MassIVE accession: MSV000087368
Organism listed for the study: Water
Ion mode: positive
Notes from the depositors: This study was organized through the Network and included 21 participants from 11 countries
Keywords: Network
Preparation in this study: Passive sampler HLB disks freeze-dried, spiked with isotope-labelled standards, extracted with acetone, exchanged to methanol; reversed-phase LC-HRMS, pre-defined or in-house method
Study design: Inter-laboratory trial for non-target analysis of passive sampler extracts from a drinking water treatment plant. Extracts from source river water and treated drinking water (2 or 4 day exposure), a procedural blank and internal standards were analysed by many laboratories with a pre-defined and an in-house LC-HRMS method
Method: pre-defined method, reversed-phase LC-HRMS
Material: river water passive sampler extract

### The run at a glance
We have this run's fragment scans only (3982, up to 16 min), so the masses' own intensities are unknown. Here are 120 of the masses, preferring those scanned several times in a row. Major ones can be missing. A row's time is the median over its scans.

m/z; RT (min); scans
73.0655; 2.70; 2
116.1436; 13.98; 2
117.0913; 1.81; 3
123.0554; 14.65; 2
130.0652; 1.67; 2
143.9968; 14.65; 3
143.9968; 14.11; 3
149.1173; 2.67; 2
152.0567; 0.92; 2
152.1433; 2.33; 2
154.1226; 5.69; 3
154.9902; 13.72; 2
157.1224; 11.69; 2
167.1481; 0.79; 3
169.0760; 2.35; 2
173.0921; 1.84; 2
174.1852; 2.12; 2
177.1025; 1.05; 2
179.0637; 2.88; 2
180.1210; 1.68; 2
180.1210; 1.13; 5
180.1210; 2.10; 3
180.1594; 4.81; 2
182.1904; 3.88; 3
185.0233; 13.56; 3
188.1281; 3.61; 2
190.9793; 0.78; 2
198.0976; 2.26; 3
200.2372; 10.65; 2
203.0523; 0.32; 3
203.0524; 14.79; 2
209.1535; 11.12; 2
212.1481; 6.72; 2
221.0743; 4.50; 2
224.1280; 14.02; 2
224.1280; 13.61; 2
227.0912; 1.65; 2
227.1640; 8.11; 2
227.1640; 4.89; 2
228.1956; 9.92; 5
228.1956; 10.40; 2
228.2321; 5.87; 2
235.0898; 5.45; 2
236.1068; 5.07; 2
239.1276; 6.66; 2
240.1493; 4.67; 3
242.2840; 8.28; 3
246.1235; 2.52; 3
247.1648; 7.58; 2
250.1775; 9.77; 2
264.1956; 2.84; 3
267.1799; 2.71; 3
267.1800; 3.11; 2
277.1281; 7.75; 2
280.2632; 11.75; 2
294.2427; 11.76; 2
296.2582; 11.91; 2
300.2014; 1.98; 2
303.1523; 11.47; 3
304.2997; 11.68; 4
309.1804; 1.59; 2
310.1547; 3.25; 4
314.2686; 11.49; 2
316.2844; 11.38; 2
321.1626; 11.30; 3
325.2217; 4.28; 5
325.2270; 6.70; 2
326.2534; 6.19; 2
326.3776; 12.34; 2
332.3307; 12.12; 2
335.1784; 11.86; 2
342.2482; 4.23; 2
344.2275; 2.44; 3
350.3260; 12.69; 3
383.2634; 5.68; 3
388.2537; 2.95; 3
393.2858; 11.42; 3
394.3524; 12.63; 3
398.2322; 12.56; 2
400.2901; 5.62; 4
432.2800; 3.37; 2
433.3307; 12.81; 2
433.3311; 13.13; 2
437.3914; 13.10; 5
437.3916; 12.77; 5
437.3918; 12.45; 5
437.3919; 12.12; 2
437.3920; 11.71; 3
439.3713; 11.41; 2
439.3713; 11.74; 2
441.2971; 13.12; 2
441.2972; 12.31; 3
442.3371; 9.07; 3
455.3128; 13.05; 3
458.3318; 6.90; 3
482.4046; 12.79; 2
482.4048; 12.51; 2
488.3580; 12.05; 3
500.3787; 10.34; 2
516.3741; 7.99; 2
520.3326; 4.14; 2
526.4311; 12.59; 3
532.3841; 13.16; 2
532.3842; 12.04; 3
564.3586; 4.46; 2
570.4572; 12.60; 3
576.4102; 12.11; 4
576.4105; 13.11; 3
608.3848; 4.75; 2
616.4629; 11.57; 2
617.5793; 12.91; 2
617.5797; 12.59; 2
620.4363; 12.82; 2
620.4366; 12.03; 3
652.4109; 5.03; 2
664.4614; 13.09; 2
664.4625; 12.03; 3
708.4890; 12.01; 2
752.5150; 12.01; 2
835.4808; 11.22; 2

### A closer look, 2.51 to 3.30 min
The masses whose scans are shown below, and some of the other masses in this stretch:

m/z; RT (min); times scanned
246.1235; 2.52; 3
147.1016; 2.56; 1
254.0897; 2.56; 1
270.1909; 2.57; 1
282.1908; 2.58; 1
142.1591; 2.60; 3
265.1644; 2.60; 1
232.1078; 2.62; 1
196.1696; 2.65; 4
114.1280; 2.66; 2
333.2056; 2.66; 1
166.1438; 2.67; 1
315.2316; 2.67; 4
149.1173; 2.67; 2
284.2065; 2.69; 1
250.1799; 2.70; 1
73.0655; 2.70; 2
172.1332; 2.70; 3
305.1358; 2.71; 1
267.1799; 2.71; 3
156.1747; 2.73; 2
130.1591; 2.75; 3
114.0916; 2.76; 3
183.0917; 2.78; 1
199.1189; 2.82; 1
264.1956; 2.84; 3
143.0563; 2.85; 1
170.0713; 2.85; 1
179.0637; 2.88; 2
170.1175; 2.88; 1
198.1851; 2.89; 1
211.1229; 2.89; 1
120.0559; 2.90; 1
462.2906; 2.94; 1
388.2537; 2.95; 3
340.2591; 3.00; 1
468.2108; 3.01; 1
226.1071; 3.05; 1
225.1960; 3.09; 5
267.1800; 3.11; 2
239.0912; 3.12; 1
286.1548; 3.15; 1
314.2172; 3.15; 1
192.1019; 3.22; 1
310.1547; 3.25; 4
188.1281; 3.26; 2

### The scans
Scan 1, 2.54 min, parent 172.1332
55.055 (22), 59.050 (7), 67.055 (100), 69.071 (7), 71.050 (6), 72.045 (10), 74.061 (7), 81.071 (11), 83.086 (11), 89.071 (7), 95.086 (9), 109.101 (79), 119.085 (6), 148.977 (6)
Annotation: Ion formula C9H18NO2+; adduct and structure open.
Peak formulas, by exact mass:
m/z 55.055 C4H7+ (loss of C5H11NO2)
m/z 59.050 C3H7O+ (loss of C6H11NO)
m/z 67.055 C5H7+ (loss of C4H11NO2)
m/z 69.071 C5H9+ (loss of C4H9NO2)
m/z 71.050 C4H7O+ (loss of C5H11NO)
m/z 81.071 C6H9+ (loss of C3H9NO2)
m/z 83.086 C6H11+ (loss of C3H7NO2)
m/z 95.086 C7H11+ (loss of C2H7NO2)
m/z 109.101 C8H13+ (loss of CH5NO2)
m/z 119.085 C9H11+ (loss of 2 H2O + NH3)

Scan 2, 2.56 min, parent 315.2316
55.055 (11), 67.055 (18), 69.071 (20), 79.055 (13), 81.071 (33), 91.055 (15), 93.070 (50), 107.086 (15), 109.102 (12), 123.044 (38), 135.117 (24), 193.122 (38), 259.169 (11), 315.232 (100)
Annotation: C21H31O2+; most likely C21H30O2 as [M+H]+. No structure assigned.
Ranked candidates for C21H30O2 [M+H]+:
delta9-Tetrahydrocannabinol, CCCCCc1cc(O)c2c(c1)OC(C)(C)C1CCC(C)=CC21 0.16
Cannabidiol, C=C(C)C1CCC(C)=CC1c1c(O)cc(CCCCC)cc1O 0.14
C=C(C)C1CC(C)C=CC1c1c(O)cc(CCCCC)cc1O 0.04
C=C(C)C1CCC=C(C)C1c1c(O)cc(CCCCC)cc1O 0.04
other 0.62
Peak formulas, by exact mass:
m/z 55.055 C4H7+
m/z 67.055 C5H7+
m/z 69.071 C5H9+
m/z 79.055 C6H7+
m/z 81.071 C6H9+
m/z 91.055 C7H7+
m/z 93.070 C7H9+
m/z 107.086 C8H11+
m/z 109.102 C8H13+
m/z 123.044 C7H7O2+ (loss of C14H24)
m/z 135.117 C10H15+ (loss of C11H16O2)
m/z 193.122 C12H17O2+ (loss of C9H14)
m/z 259.169 C17H23O2+ (loss of C4H8)
m/z 315.232 precursor

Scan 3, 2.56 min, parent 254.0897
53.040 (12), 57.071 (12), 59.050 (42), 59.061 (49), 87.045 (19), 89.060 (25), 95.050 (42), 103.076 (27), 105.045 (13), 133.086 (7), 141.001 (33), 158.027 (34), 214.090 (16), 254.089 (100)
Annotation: Best structure, with high confidence: 4-Formylaminoantipyrine, Cc1c(NC=O)c(=O)n(-c2ccccc2)n1C (C12H13N3O2, [M+Na]+). Class: Azoles. Another ion of the same compound would help confirm this.
Peak formulas, by exact mass:
m/z 53.040 C4H5+
m/z 57.071 C4H9+ (loss of C8H4N3NaO2)
m/z 59.050 C3H7O+ (loss of C9H6N3NaO)
m/z 59.061 C2H7N2+ (loss of C10H6NNaO2)
m/z 87.045 C4H7O2+ (loss of C8H6N3Na)
m/z 95.050 C6H7O+ (loss of C6H6N3NaO)
m/z 105.045 C6H5N2+ (loss of C6H8NNaO2)
m/z 254.089 precursor

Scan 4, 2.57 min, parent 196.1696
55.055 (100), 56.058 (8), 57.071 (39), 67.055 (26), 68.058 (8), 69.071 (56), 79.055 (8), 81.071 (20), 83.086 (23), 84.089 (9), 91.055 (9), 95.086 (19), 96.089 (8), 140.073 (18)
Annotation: Ion formula C12H22NO+; adduct and structure open.
Peak formulas, by exact mass:
m/z 55.055 C4H7+ (loss of C8H15NO)
m/z 57.071 C4H9+ (loss of C8H13NO)
m/z 67.055 C5H7+ (loss of C7H15NO)
m/z 69.071 C5H9+ (loss of C7H13NO)
m/z 79.055 C6H7+ (loss of C6H15NO)
m/z 81.071 C6H9+ (loss of C6H13NO)
m/z 83.086 C6H11+ (loss of C6H11NO)
m/z 91.055 C7H7+
m/z 95.086 C7H11+ (loss of C5H11NO)

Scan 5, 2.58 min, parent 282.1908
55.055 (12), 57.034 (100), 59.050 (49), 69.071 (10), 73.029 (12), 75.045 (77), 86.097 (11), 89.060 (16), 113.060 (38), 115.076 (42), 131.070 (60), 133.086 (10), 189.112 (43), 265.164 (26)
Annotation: C12H28NO6+; most likely C12H24O6 as [M+NH4]+. No structure assigned.
Peak formulas, by exact mass:
m/z 55.055 C4H7+
m/z 57.034 C3H5O+
m/z 59.050 C3H7O+
m/z 69.071 C5H9+
m/z 73.029 C3H5O2+
m/z 75.045 C3H7O2+
m/z 89.060 C4H9O2+ (loss of C8H19NO4)
m/z 113.060 C6H9O2+
m/z 115.076 C6H11O2+
m/z 131.070 C6H11O3+
m/z 133.086 C6H13O3+ (loss of C6H15NO3)
m/z 189.112 C9H17O4+

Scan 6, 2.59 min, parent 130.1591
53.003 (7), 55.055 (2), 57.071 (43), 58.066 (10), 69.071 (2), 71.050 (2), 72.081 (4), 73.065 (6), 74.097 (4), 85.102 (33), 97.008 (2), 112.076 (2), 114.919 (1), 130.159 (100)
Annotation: Ion formula C8H20N+; adduct and structure open. Class: Organonitrogen compounds.
Peak formulas, by exact mass:
m/z 55.055 C4H7+
m/z 57.071 C4H9+ (loss of C4H11N)
m/z 58.066 C3H8N+ (loss of C5H12)
m/z 69.071 C5H9+
m/z 72.081 C4H10N+ (loss of C4H10)
m/z 74.097 C4H12N+ (loss of C4H8)
m/z 85.102 C6H13+ (loss of C2H7N)
m/z 130.159 precursor

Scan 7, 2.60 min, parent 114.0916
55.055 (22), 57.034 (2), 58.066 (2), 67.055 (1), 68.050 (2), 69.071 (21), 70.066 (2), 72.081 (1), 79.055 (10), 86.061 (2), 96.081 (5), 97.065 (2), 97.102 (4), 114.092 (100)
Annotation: Ion formula C6H12NO+; adduct and structure open. Possibly formed in the source.
Peak formulas, by exact mass:
m/z 55.055 C4H7+ (loss of C2H5NO)
m/z 57.034 C3H5O+ (loss of C3H7N)
m/z 58.066 C3H8N+ (loss of C3H4O)
m/z 67.055 C5H7+ (loss of CH5NO)
m/z 68.050 C4H6N+ (loss of C2H6O)
m/z 69.071 C5H9+ (loss of CH3NO)
m/z 70.066 C4H8N+ (loss of C2H4O)
m/z 72.081 C4H10N+ (loss of C2H2O)
m/z 79.055 C6H7+ (loss of H2O + NH3)
m/z 86.061 C4H8NO+ (loss of C2H4)
m/z 96.081 C6H10N+ (loss of H2O)
m/z 97.065 C6H9O+ (loss of NH3)
m/z 114.092 precursor

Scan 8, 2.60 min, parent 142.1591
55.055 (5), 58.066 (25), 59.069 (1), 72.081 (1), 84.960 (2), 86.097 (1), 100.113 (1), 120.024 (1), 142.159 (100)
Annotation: Ion formula C9H20N+; adduct and structure open.
Peak formulas, by exact mass:
m/z 55.055 C4H7+ (loss of C5H13N)
m/z 58.066 C3H8N+ (loss of C6H12)
m/z 142.159 precursor

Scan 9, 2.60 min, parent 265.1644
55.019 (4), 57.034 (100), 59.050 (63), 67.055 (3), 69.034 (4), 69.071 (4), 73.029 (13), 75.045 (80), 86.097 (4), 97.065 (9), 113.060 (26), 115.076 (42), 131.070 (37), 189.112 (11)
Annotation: Appears at about the same time as scan 5, and the two masses fit one molecule, C12H24O6, as [M+NH4]+ there and [M+H]+ here. So this ion is probably C12H25O6+.
Peak formulas, by exact mass:
m/z 57.034 C3H5O+
m/z 59.050 C3H7O+
m/z 69.034 C4H5O+
m/z 73.029 C3H5O2+ (loss of C9H20O4)
m/z 75.045 C3H7O2+ (loss of C9H18O4)
m/z 97.065 C6H9O+
m/z 113.060 C6H9O2+
m/z 115.076 C6H11O2+ (loss of C6H14O4)
m/z 131.070 C6H11O3+ (loss of C6H14O3)
m/z 189.112 C9H17O4+ (loss of C3H8O2)

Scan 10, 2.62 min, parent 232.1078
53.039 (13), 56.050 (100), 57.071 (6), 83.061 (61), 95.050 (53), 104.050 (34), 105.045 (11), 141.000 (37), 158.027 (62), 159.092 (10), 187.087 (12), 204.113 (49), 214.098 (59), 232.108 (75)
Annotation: Elutes with scan 3, and together they fit one molecule, C12H13N3O2, as [M+Na]+ there and [M+H]+ here. So this ion is probably C12H14N3O2+.
Peak formulas, by exact mass:
m/z 53.039 C4H5+ (loss of C8H9N3O2)
m/z 56.050 C3H6N+ (loss of C9H8N2O2)
m/z 57.071 C4H9+ (loss of C8H5N3O2)
m/z 83.061 C4H7N2+ (loss of C8H7NO2)
m/z 95.050 C6H7O+ (loss of C6H7N3O)
m/z 104.050 C7H6N+ (loss of C5H8N2O2)
m/z 105.045 C6H5N2+ (loss of C6H9NO2)
m/z 159.092 C10H11N2+ (loss of C2H3NO2)
m/z 187.087 C11H11N2O+ (loss of CH3NO)
m/z 204.113 C11H14N3O+ (loss of CO)
m/z 214.098 C12H12N3O+ (loss of H2O)
m/z 232.108 precursor

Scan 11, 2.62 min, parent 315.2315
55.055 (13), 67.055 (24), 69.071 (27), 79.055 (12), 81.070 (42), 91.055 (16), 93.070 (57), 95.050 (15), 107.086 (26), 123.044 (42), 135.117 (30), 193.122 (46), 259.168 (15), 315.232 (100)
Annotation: C21H31O2+; most likely C21H30O2 as [M+H]+. No structure assigned.
Ranked candidates for C21H30O2 [M+H]+:
delta9-Tetrahydrocannabinol, CCCCCc1cc(O)c2c(c1)OC(C)(C)C1CCC(C)=CC21 0.16
Cannabidiol, C=C(C)C1CCC(C)=CC1c1c(O)cc(CCCCC)cc1O 0.14
C=C(C)C1CC(C)C=CC1c1c(O)cc(CCCCC)cc1O 0.04
C=C(C)C1CCC=C(C)C1c1c(O)cc(CCCCC)cc1O 0.04
other 0.62
Peak formulas, by exact mass:
m/z 55.055 C4H7+
m/z 67.055 C5H7+
m/z 69.071 C5H9+
m/z 79.055 C6H7+
m/z 81.070 C6H9+
m/z 91.055 C7H7+
m/z 93.070 C7H9+
m/z 95.050 C6H7O+
m/z 107.086 C8H11+
m/z 123.044 C7H7O2+ (loss of C14H24)
m/z 135.117 C10H15+ (loss of C11H16O2)
m/z 193.122 C12H17O2+ (loss of C9H14)
m/z 315.232 precursor

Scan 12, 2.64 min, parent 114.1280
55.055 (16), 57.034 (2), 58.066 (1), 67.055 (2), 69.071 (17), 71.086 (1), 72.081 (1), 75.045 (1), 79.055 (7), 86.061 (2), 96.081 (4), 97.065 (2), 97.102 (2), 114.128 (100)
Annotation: Ion formula C7H16N+; adduct and structure open.
Peak formulas, by exact mass:
m/z 55.055 C4H7+ (loss of C3H9N)
m/z 58.066 C3H8N+ (loss of C4H8)
m/z 69.071 C5H9+ (loss of C2H7N)
m/z 71.086 C5H11+ (loss of C2H5N)
m/z 97.102 C7H13+ (loss of NH3)
m/z 114.128 precursor

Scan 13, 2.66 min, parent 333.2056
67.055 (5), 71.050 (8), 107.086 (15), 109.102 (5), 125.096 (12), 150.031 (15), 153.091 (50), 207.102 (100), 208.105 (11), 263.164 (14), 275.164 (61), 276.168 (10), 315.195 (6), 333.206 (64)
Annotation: C20H29O4+; most likely C20H28O4 as [M+H]+. No structure assigned. Class: Benzopyrans.
Ranked candidates for C20H28O4 [M+H]+:
Cannabichromanon, CCCCCc1cc(O)c2c(c1)OC(C)(C)C(CCC(C)=O)C2=O 0.53
other 0.47
Peak formulas, by exact mass:
m/z 67.055 C5H7+
m/z 71.050 C4H7O+
m/z 107.086 C8H11+
m/z 109.102 C8H13+
m/z 125.096 C8H13O+
m/z 150.031 C8H6O3+•
m/z 153.091 C9H13O2+ (loss of C11H16O2)
m/z 207.102 C12H15O3+ (loss of C8H14O)
m/z 275.164 C17H23O3+ (loss of C3H6O)
m/z 315.195 C20H27O3+ (loss of H2O)
m/z 333.206 precursor

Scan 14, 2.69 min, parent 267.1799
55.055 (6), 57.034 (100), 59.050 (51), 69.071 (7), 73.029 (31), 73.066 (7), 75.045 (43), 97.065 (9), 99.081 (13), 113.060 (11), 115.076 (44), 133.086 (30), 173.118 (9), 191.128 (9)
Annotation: C12H27O6+; most likely C12H26O6 as [M+H]+. No structure assigned.
Ranked candidates for C12H26O6 [M+H]+:
1-[2,3-bis(2-hydroxypropoxy)propoxy]propan-2-ol, CC(O)COCC(COCC(C)O)OCC(C)O 0.09
3-[2,3-bis(3-hydroxypropoxy)propoxy]propan-1-ol, OCCCOCC(COCCCO)OCCCO 0.06
other 0.85
Peak formulas, by exact mass:
m/z 55.055 C4H7+
m/z 57.034 C3H5O+
m/z 59.050 C3H7O+
m/z 69.071 C5H9+
m/z 73.029 C3H5O2+
m/z 73.066 C4H9O+ (loss of C8H18O5)
m/z 75.045 C3H7O2+ (loss of C9H20O4)
m/z 97.065 C6H9O+
m/z 99.081 C6H11O+
m/z 113.060 C6H9O2+
m/z 115.076 C6H11O2+
m/z 133.086 C6H13O3+ (loss of C6H14O3)
m/z 173.118 C9H17O3+
m/z 191.128 C9H19O4+ (loss of C3H8O2)

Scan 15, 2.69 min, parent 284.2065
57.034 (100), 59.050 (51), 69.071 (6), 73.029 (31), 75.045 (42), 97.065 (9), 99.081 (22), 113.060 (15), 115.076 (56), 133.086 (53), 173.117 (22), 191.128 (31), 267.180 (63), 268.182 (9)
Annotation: Elutes with scan 14, and the two masses fit one molecule, C12H26O6, as [M+H]+ there and [M+NH4]+ here. The ion is then C12H30NO6+.
Ranked candidates for C12H26O6 [M+NH4]+:
1-[2,3-bis(2-hydroxypropoxy)propoxy]propan-2-ol, CC(O)COCC(COCC(C)O)OCC(C)O 0.30
3-[2,3-bis(3-hydroxypropoxy)propoxy]propan-1-ol, OCCCOCC(COCCCO)OCCCO 0.04
other 0.66
Peak formulas, by exact mass:
m/z 57.034 C3H5O+
m/z 59.050 C3H7O+
m/z 69.071 C5H9+
m/z 73.029 C3H5O2+
m/z 75.045 C3H7O2+
m/z 97.065 C6H9O+
m/z 99.081 C6H11O+
m/z 113.060 C6H9O2+
m/z 115.076 C6H11O2+
m/z 133.086 C6H13O3+
m/z 173.117 C9H17O3+
m/z 191.128 C9H19O4+

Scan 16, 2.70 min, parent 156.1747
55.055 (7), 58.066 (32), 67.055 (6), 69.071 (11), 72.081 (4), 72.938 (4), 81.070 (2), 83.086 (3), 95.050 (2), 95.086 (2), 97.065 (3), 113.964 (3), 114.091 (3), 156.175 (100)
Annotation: Ion formula C10H22N+; adduct and structure open.
Peak formulas, by exact mass:
m/z 55.055 C4H7+ (loss of C6H15N)
m/z 58.066 C3H8N+ (loss of C7H14)
m/z 67.055 C5H7+
m/z 69.071 C5H9+ (loss of C5H13N)
m/z 72.081 C4H10N+ (loss of C6H12)
m/z 81.070 C6H9+
m/z 83.086 C6H11+ (loss of C4H11N)
m/z 156.175 precursor

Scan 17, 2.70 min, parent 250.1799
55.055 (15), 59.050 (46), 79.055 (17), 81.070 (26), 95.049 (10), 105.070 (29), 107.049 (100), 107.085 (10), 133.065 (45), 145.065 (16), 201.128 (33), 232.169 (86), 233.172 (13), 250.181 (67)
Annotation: Ion formula C15H24NO2+; adduct and structure open.
Peak formulas, by exact mass:
m/z 55.055 C4H7+ (loss of C11H17NO2)
m/z 59.050 C3H7O+ (loss of C12H17NO)
m/z 79.055 C6H7+ (loss of C9H17NO2)
m/z 81.070 C6H9+ (loss of C9H15NO2)
m/z 95.049 C6H7O+ (loss of C9H17NO)
m/z 105.070 C8H9+ (loss of C7H15NO2)
m/z 107.049 C7H7O+ (loss of C8H17NO)
m/z 107.085 C8H11+ (loss of C7H13NO2)
m/z 133.065 C9H9O+ (loss of C6H15NO)
m/z 201.128 C14H17O+
m/z 250.181 precursor

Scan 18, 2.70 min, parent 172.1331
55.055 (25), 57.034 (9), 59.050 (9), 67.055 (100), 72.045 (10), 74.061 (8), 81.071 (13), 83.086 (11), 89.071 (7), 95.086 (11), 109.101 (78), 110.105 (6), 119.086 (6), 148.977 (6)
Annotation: Ion formula C9H18NO2+; adduct and structure open.
Peak formulas, by exact mass:
m/z 55.055 C4H7+ (loss of C5H11NO2)
m/z 57.034 C3H5O+ (loss of C6H13NO)
m/z 59.050 C3H7O+ (loss of C6H11NO)
m/z 67.055 C5H7+ (loss of C4H11NO2)
m/z 81.071 C6H9+ (loss of C3H9NO2)
m/z 83.086 C6H11+ (loss of C3H7NO2)
m/z 95.086 C7H11+ (loss of C2H7NO2)
m/z 109.101 C8H13+ (loss of CH5NO2)
m/z 119.086 C9H11+ (loss of 2 H2O + NH3)

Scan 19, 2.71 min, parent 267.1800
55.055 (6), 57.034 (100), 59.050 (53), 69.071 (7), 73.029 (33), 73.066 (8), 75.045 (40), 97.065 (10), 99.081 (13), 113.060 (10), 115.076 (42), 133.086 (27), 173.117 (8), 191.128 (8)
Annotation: C12H27O6+; most likely C12H26O6 as [M+H]+. No structure assigned.
Ranked candidates for C12H26O6 [M+H]+:
1-[2,3-bis(2-hydroxypropoxy)propoxy]propan-2-ol, CC(O)COCC(COCC(C)O)OCC(C)O 0.09
3-[2,3-bis(3-hydroxypropoxy)propoxy]propan-1-ol, OCCCOCC(COCCCO)OCCCO 0.06
other 0.85
Peak formulas, by exact mass:
m/z 55.055 C4H7+
m/z 57.034 C3H5O+
m/z 59.050 C3H7O+
m/z 69.071 C5H9+
m/z 73.029 C3H5O2+
m/z 73.066 C4H9O+ (loss of C8H18O5)
m/z 75.045 C3H7O2+ (loss of C9H20O4)
m/z 97.065 C6H9O+
m/z 99.081 C6H11O+
m/z 113.060 C6H9O2+
m/z 115.076 C6H11O2+
m/z 133.086 C6H13O3+ (loss of C6H14O3)
m/z 173.117 C9H17O3+
m/z 191.128 C9H19O4+ (loss of C3H8O2)

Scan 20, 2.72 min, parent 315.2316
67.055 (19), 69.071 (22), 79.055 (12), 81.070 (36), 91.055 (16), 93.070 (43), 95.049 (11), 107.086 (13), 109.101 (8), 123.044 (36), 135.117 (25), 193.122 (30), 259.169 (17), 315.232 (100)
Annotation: C21H31O2+; most likely C21H30O2 as [M+H]+. No structure assigned.
Ranked candidates for C21H30O2 [M+H]+:
delta9-Tetrahydrocannabinol, CCCCCc1cc(O)c2c(c1)OC(C)(C)C1CCC(C)=CC21 0.16
Cannabidiol, C=C(C)C1CCC(C)=CC1c1c(O)cc(CCCCC)cc1O 0.14
C=C(C)C1CC(C)C=CC1c1c(O)cc(CCCCC)cc1O 0.04
C=C(C)C1CCC=C(C)C1c1c(O)cc(CCCCC)cc1O 0.04
other 0.62
Peak formulas, by exact mass:
m/z 67.055 C5H7+
m/z 69.071 C5H9+
m/z 79.055 C6H7+
m/z 81.070 C6H9+
m/z 91.055 C7H7+
m/z 93.070 C7H9+
m/z 95.049 C6H7O+
m/z 107.086 C8H11+
m/z 109.101 C8H13+
m/z 123.044 C7H7O2+ (loss of C14H24)
m/z 135.117 C10H15+ (loss of C11H16O2)
m/z 193.122 C12H17O2+ (loss of C9H14)
m/z 259.169 C17H23O2+ (loss of C4H8)
m/z 315.232 precursor

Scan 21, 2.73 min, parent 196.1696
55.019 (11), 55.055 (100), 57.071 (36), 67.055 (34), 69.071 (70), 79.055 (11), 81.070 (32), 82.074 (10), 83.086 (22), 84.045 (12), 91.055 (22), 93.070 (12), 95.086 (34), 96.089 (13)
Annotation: Ion formula C12H22NO+; adduct and structure open.
Peak formulas, by exact mass:
m/z 55.019 C3H3O+ (loss of C9H19N)
m/z 55.055 C4H7+ (loss of C8H15NO)
m/z 57.071 C4H9+ (loss of C8H13NO)
m/z 67.055 C5H7+ (loss of C7H15NO)
m/z 69.071 C5H9+ (loss of C7H13NO)
m/z 79.055 C6H7+ (loss of C6H15NO)
m/z 81.070 C6H9+ (loss of C6H13NO)
m/z 83.086 C6H11+ (loss of C6H11NO)
m/z 84.045 C4H6NO+ (loss of C8H16)
m/z 91.055 C7H7+
m/z 93.070 C7H9+ (loss of C5H13NO)
m/z 95.086 C7H11+ (loss of C5H11NO)

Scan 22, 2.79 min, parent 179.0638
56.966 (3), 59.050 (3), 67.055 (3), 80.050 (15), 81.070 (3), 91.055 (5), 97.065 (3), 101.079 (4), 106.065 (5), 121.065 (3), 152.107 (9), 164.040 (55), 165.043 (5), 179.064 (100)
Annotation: Ion formula C9H11N2S+; adduct and structure open.
Peak formulas, by exact mass:
m/z 67.055 C5H7+ (loss of C4H4N2S)
m/z 80.050 C5H6N+ (loss of C4H5NS)
m/z 81.070 C6H9+ (loss of C3H2N2S)
m/z 91.055 C7H7+ (loss of C2H4N2S)
m/z 106.065 C7H8N+ (loss of C2H3NS)
m/z 164.040 C8H8N2S+•
m/z 179.064 precursor

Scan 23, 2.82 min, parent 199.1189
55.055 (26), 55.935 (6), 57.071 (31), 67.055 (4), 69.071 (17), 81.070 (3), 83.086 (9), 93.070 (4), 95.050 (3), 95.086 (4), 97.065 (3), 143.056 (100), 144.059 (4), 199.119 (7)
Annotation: C8H15N4O2+; most likely C8H14N4O2 as [M+H]+. No structure assigned.
Peak formulas, by exact mass:
m/z 55.055 C4H7+ (loss of C4H8N4O2)
m/z 57.071 C4H9+ (loss of C4H6N4O2)
m/z 67.055 C5H7+ (loss of C3H8N4O2)
m/z 69.071 C5H9+ (loss of C3H6N4O2)
m/z 83.086 C6H11+ (loss of C2H4N4O2)
m/z 143.056 C4H7N4O2+ (loss of C4H8)
m/z 199.119 precursor

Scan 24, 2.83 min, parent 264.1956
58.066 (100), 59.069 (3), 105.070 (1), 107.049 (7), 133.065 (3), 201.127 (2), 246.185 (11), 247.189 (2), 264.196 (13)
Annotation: Neutral formula C16H25NO2 ([M+H]+); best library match Desvenlafaxine, SMILES CN(C)CC(c1ccc(O)cc1)C1(O)CCCCC1. (Organooxygen compounds).
Peak formulas, by exact mass:
m/z 58.066 C3H8N+ dimethyliminium
m/z 105.070 C8H9+ (loss of C8H17NO2)
m/z 107.049 C7H7O+ (loss of C9H19NO)
m/z 133.065 C9H9O+ (loss of C7H17NO)
m/z 201.127 C14H17O+
m/z 246.185 C16H24NO+ (loss of H2O)
m/z 264.196 precursor

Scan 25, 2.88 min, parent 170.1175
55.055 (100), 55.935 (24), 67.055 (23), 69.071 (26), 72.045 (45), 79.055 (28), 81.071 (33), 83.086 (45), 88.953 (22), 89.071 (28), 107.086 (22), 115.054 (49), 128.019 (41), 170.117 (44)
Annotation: Ion formula C9H16NO2+; adduct and structure open.
Ranked candidates:
9-amino-9-oxononanoic acid, NC(=O)CCCCCCCC(=O)O as [M+H-H2O]+ 0.07
azecane-2,10-dione, O=C1CCCCCCCC(=O)N1 as [M+H]+ 0.06
other 0.87
Peak formulas, by exact mass:
m/z 55.055 C4H7+ (loss of C5H9NO2)
m/z 67.055 C5H7+ (loss of C4H9NO2)
m/z 69.071 C5H9+ (loss of C4H7NO2)
m/z 72.045 C3H6NO+ (loss of C6H10O)
m/z 79.055 C6H7+ (loss of C3H9NO2)
m/z 81.071 C6H9+ (loss of C3H7NO2)
m/z 83.086 C6H11+ (loss of C3H5NO2)
m/z 107.086 C8H11+ (loss of CH5NO2)
m/z 170.117 precursor

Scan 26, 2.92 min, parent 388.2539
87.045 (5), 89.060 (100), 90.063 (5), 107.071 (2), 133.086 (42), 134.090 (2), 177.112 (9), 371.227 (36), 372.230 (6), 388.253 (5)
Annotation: Best structure, with high confidence: Octaethylene glycol, OCCOCCOCCOCCOCCOCCOCCOCCO (C16H34O9, [M+NH4]+). Class: Organooxygen compounds.
Ranked candidates for C16H34O9 [M+NH4]+:
Octaethylene glycol, OCCOCCOCCOCCOCCOCCOCCOCCO 0.91
other 0.09
Peak formulas, by exact mass:
m/z 87.045 C4H7O2+
m/z 89.060 C4H9O2+ (piece *CCOCCO)
m/z 133.086 C6H13O3+ (piece *CCOCCOCCO)
m/z 177.112 C8H17O4+ (piece *CCOCCOCCOCCO)
m/z 388.253 precursor

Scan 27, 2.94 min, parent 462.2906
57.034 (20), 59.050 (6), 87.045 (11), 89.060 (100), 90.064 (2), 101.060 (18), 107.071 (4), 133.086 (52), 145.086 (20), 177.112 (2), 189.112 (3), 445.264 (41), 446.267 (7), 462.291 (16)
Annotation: C19H44NO11+; most likely C19H40O11 as [M+NH4]+. No structure assigned. Class: Glycerolipids.
Ranked candidates for C19H40O11 [M+NH4]+:
OCCOCCOCCOCCOCC(O)COCCOCCOCCOCCO (in silico) 0.06
OCCOCCOCCOCCOCCOCC(O)COCCOCCOCCO (in silico) 0.05
other 0.89
Peak formulas, by exact mass:
m/z 57.034 C3H5O+
m/z 59.050 C3H7O+
m/z 87.045 C4H7O2+
m/z 89.060 C4H9O2+
m/z 101.060 C5H9O2+
m/z 107.071 C4H11O3+
m/z 133.086 C6H13O3+
m/z 145.086 C7H13O3+
m/z 462.291 precursor

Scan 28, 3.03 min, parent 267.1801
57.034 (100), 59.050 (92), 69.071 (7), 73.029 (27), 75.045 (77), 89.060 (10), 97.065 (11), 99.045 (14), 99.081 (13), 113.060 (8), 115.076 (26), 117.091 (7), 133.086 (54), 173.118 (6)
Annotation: C12H27O6+; most likely C12H26O6 as [M+H]+. No structure assigned.
Ranked candidates for C12H26O6 [M+H]+:
1-[2,3-bis(2-hydroxypropoxy)propoxy]propan-2-ol, CC(O)COCC(COCC(C)O)OCC(C)O 0.09
3-[2,3-bis(3-hydroxypropoxy)propoxy]propan-1-ol, OCCCOCC(COCCCO)OCCCO 0.06
other 0.85
Peak formulas, by exact mass:
m/z 57.034 C3H5O+
m/z 59.050 C3H7O+
m/z 69.071 C5H9+
m/z 73.029 C3H5O2+
m/z 75.045 C3H7O2+ (loss of C9H20O4)
m/z 89.060 C4H9O2+ (loss of C8H18O4)
m/z 97.065 C6H9O+
m/z 99.045 C5H7O2+
m/z 99.081 C6H11O+
m/z 113.060 C6H9O2+
m/z 115.076 C6H11O2+
m/z 117.091 C6H13O2+ (loss of C6H14O4)
m/z 133.086 C6H13O3+ (loss of C6H14O3)
m/z 173.118 C9H17O3+

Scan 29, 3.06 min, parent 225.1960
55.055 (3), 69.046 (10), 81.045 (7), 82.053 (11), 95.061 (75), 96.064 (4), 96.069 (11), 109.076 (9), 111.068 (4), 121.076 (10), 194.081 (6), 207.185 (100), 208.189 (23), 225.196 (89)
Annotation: C13H25N2O+; most likely C13H24N2O as [M+H]+. No structure assigned.
Ranked candidates for C13H24N2O [M+H]+:
1-(1H-imidazol-2-yl)decan-1-ol, CCCCCCCCCC(O)c1ncc[nH]1 0.31
other 0.69
Peak formulas, by exact mass:
m/z 69.046 C3H5N2+ (loss of C10H20O)
m/z 81.045 C4H5N2+ (loss of C9H20O)
m/z 95.061 C5H7N2+ (loss of C8H18O)
m/z 109.076 C6H9N2+ (loss of C7H16O)
m/z 121.076 C7H9N2+
m/z 207.185 C13H23N2+ (loss of H2O)
m/z 225.196 precursor

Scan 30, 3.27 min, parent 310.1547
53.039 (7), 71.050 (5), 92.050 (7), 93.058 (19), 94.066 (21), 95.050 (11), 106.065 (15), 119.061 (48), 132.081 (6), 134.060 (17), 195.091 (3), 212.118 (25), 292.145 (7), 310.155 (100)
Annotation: C18H20N3O2+; most likely C18H19N3O2 as [M+H]+. No structure assigned.
Peak formulas, by exact mass:
m/z 53.039 C4H5+
m/z 71.050 C4H7O+
m/z 92.050 C6H6N+
m/z 93.058 C6H7N+•
m/z 94.066 C6H8N+
m/z 95.050 C6H7O+
m/z 106.065 C7H8N+
m/z 119.061 C7H7N2+ (loss of C11H13NO2)
m/z 132.081 C9H10N+ (loss of C9H10N2O2)
m/z 134.060 C8H8NO+ (loss of C10H12N2O)
m/z 195.091 C13H11N2+ (loss of C5H9NO2)
m/z 212.118 C13H14N3+ (loss of C5H6O2)
m/z 292.145 C18H18N3O+ (loss of H2O)
m/z 310.155 precursor

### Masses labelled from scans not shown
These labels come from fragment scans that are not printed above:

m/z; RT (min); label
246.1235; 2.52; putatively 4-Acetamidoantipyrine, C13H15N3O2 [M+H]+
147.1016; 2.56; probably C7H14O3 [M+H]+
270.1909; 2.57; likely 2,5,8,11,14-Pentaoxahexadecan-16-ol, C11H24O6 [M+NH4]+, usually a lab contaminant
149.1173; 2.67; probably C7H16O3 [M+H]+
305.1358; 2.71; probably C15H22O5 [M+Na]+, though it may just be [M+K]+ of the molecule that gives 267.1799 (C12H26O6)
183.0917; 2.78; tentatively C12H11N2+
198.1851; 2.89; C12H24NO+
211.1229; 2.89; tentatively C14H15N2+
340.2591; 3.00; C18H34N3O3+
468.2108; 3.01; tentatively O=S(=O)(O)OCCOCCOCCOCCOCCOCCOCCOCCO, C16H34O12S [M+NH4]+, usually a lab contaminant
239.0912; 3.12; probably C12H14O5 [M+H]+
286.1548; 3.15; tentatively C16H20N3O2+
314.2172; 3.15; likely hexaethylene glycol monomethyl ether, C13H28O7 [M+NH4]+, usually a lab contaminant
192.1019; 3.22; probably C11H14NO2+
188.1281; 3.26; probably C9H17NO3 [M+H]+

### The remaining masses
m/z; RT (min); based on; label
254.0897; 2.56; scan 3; likely 4-Formylaminoantipyrine, C12H13N3O2 [M+Na]+
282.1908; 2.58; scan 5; probably C12H24O6 [M+NH4]+
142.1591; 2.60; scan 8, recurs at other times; C9H20N+ (perhaps background, or a peak's tail)
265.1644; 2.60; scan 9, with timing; probably [M+H]+ of the molecule that gives 282.1908 (C12H24O6)
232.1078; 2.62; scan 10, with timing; probably [M+H]+ of the molecule that gives 254.0897 (likely 4-Formylaminoantipyrine)
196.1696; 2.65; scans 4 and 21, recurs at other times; C12H22NO+ (perhaps background, or a peak's tail)
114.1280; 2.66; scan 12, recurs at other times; C7H16N+ (perhaps background, or a peak's tail)
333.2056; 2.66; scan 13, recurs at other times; probably C20H28O4 [M+H]+ (perhaps background, or a peak's tail)
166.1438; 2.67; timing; probably [M+NH4]+ of the molecule that gives 149.1173 (C7H16O3)
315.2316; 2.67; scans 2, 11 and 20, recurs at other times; probably C21H30O2 [M+H]+ (perhaps background, or a peak's tail)
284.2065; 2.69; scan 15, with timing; probably [M+NH4]+ of the molecule that gives 267.1799 (C12H26O6)
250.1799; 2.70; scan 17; C15H24NO2+
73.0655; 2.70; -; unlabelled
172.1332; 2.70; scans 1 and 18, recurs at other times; C9H18NO2+ (perhaps background, or a peak's tail)
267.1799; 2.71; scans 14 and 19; probably C12H26O6 [M+H]+
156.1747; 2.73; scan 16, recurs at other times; C10H22N+ (perhaps background, or a peak's tail)
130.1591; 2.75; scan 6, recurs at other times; C8H20N+ (perhaps background, or a peak's tail)
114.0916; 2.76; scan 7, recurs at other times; C6H12NO+ (perhaps background, or a peak's tail)
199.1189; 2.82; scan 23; probably C8H14N4O2 [M+H]+
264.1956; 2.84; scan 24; putatively Desvenlafaxine, C16H25NO2 [M+H]+
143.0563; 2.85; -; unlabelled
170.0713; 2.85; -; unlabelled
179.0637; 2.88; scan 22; C9H11N2S+
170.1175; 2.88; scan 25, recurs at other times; C9H16NO2+ (perhaps background, or a peak's tail)
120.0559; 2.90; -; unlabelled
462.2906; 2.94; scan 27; probably C19H40O11 [M+NH4]+, in a PEG-type series, so probably a contaminant
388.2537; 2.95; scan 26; Octaethylene glycol, C16H34O9 [M+NH4]+, usually a lab contaminant
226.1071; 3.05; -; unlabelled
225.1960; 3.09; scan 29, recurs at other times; probably C13H24N2O [M+H]+ (perhaps background, or a peak's tail)
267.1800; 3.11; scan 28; probably C12H26O6 [M+H]+
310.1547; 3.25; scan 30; probably C18H19N3O2 [M+H]+

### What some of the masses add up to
- At 2.56 min, 2 masses probably come from one molecule, likely 4-Formylaminoantipyrine (C12H13N3O2): 254.0897 [M+Na]+ and 232.1078 [M+H]+.
- At 2.58 min, 2 masses probably come from one molecule, C12H24O6: 282.1908 [M+NH4]+ and 265.1644 [M+H]+.
- At 2.67 min, 2 masses probably come from one molecule, C7H16O3: 149.1173 [M+H]+ and 166.1438 [M+NH4]+.
- At 2.71 min, 2 masses probably come from one molecule, C12H26O6: 267.1799 [M+H]+ and 284.2065 [M+NH4]+.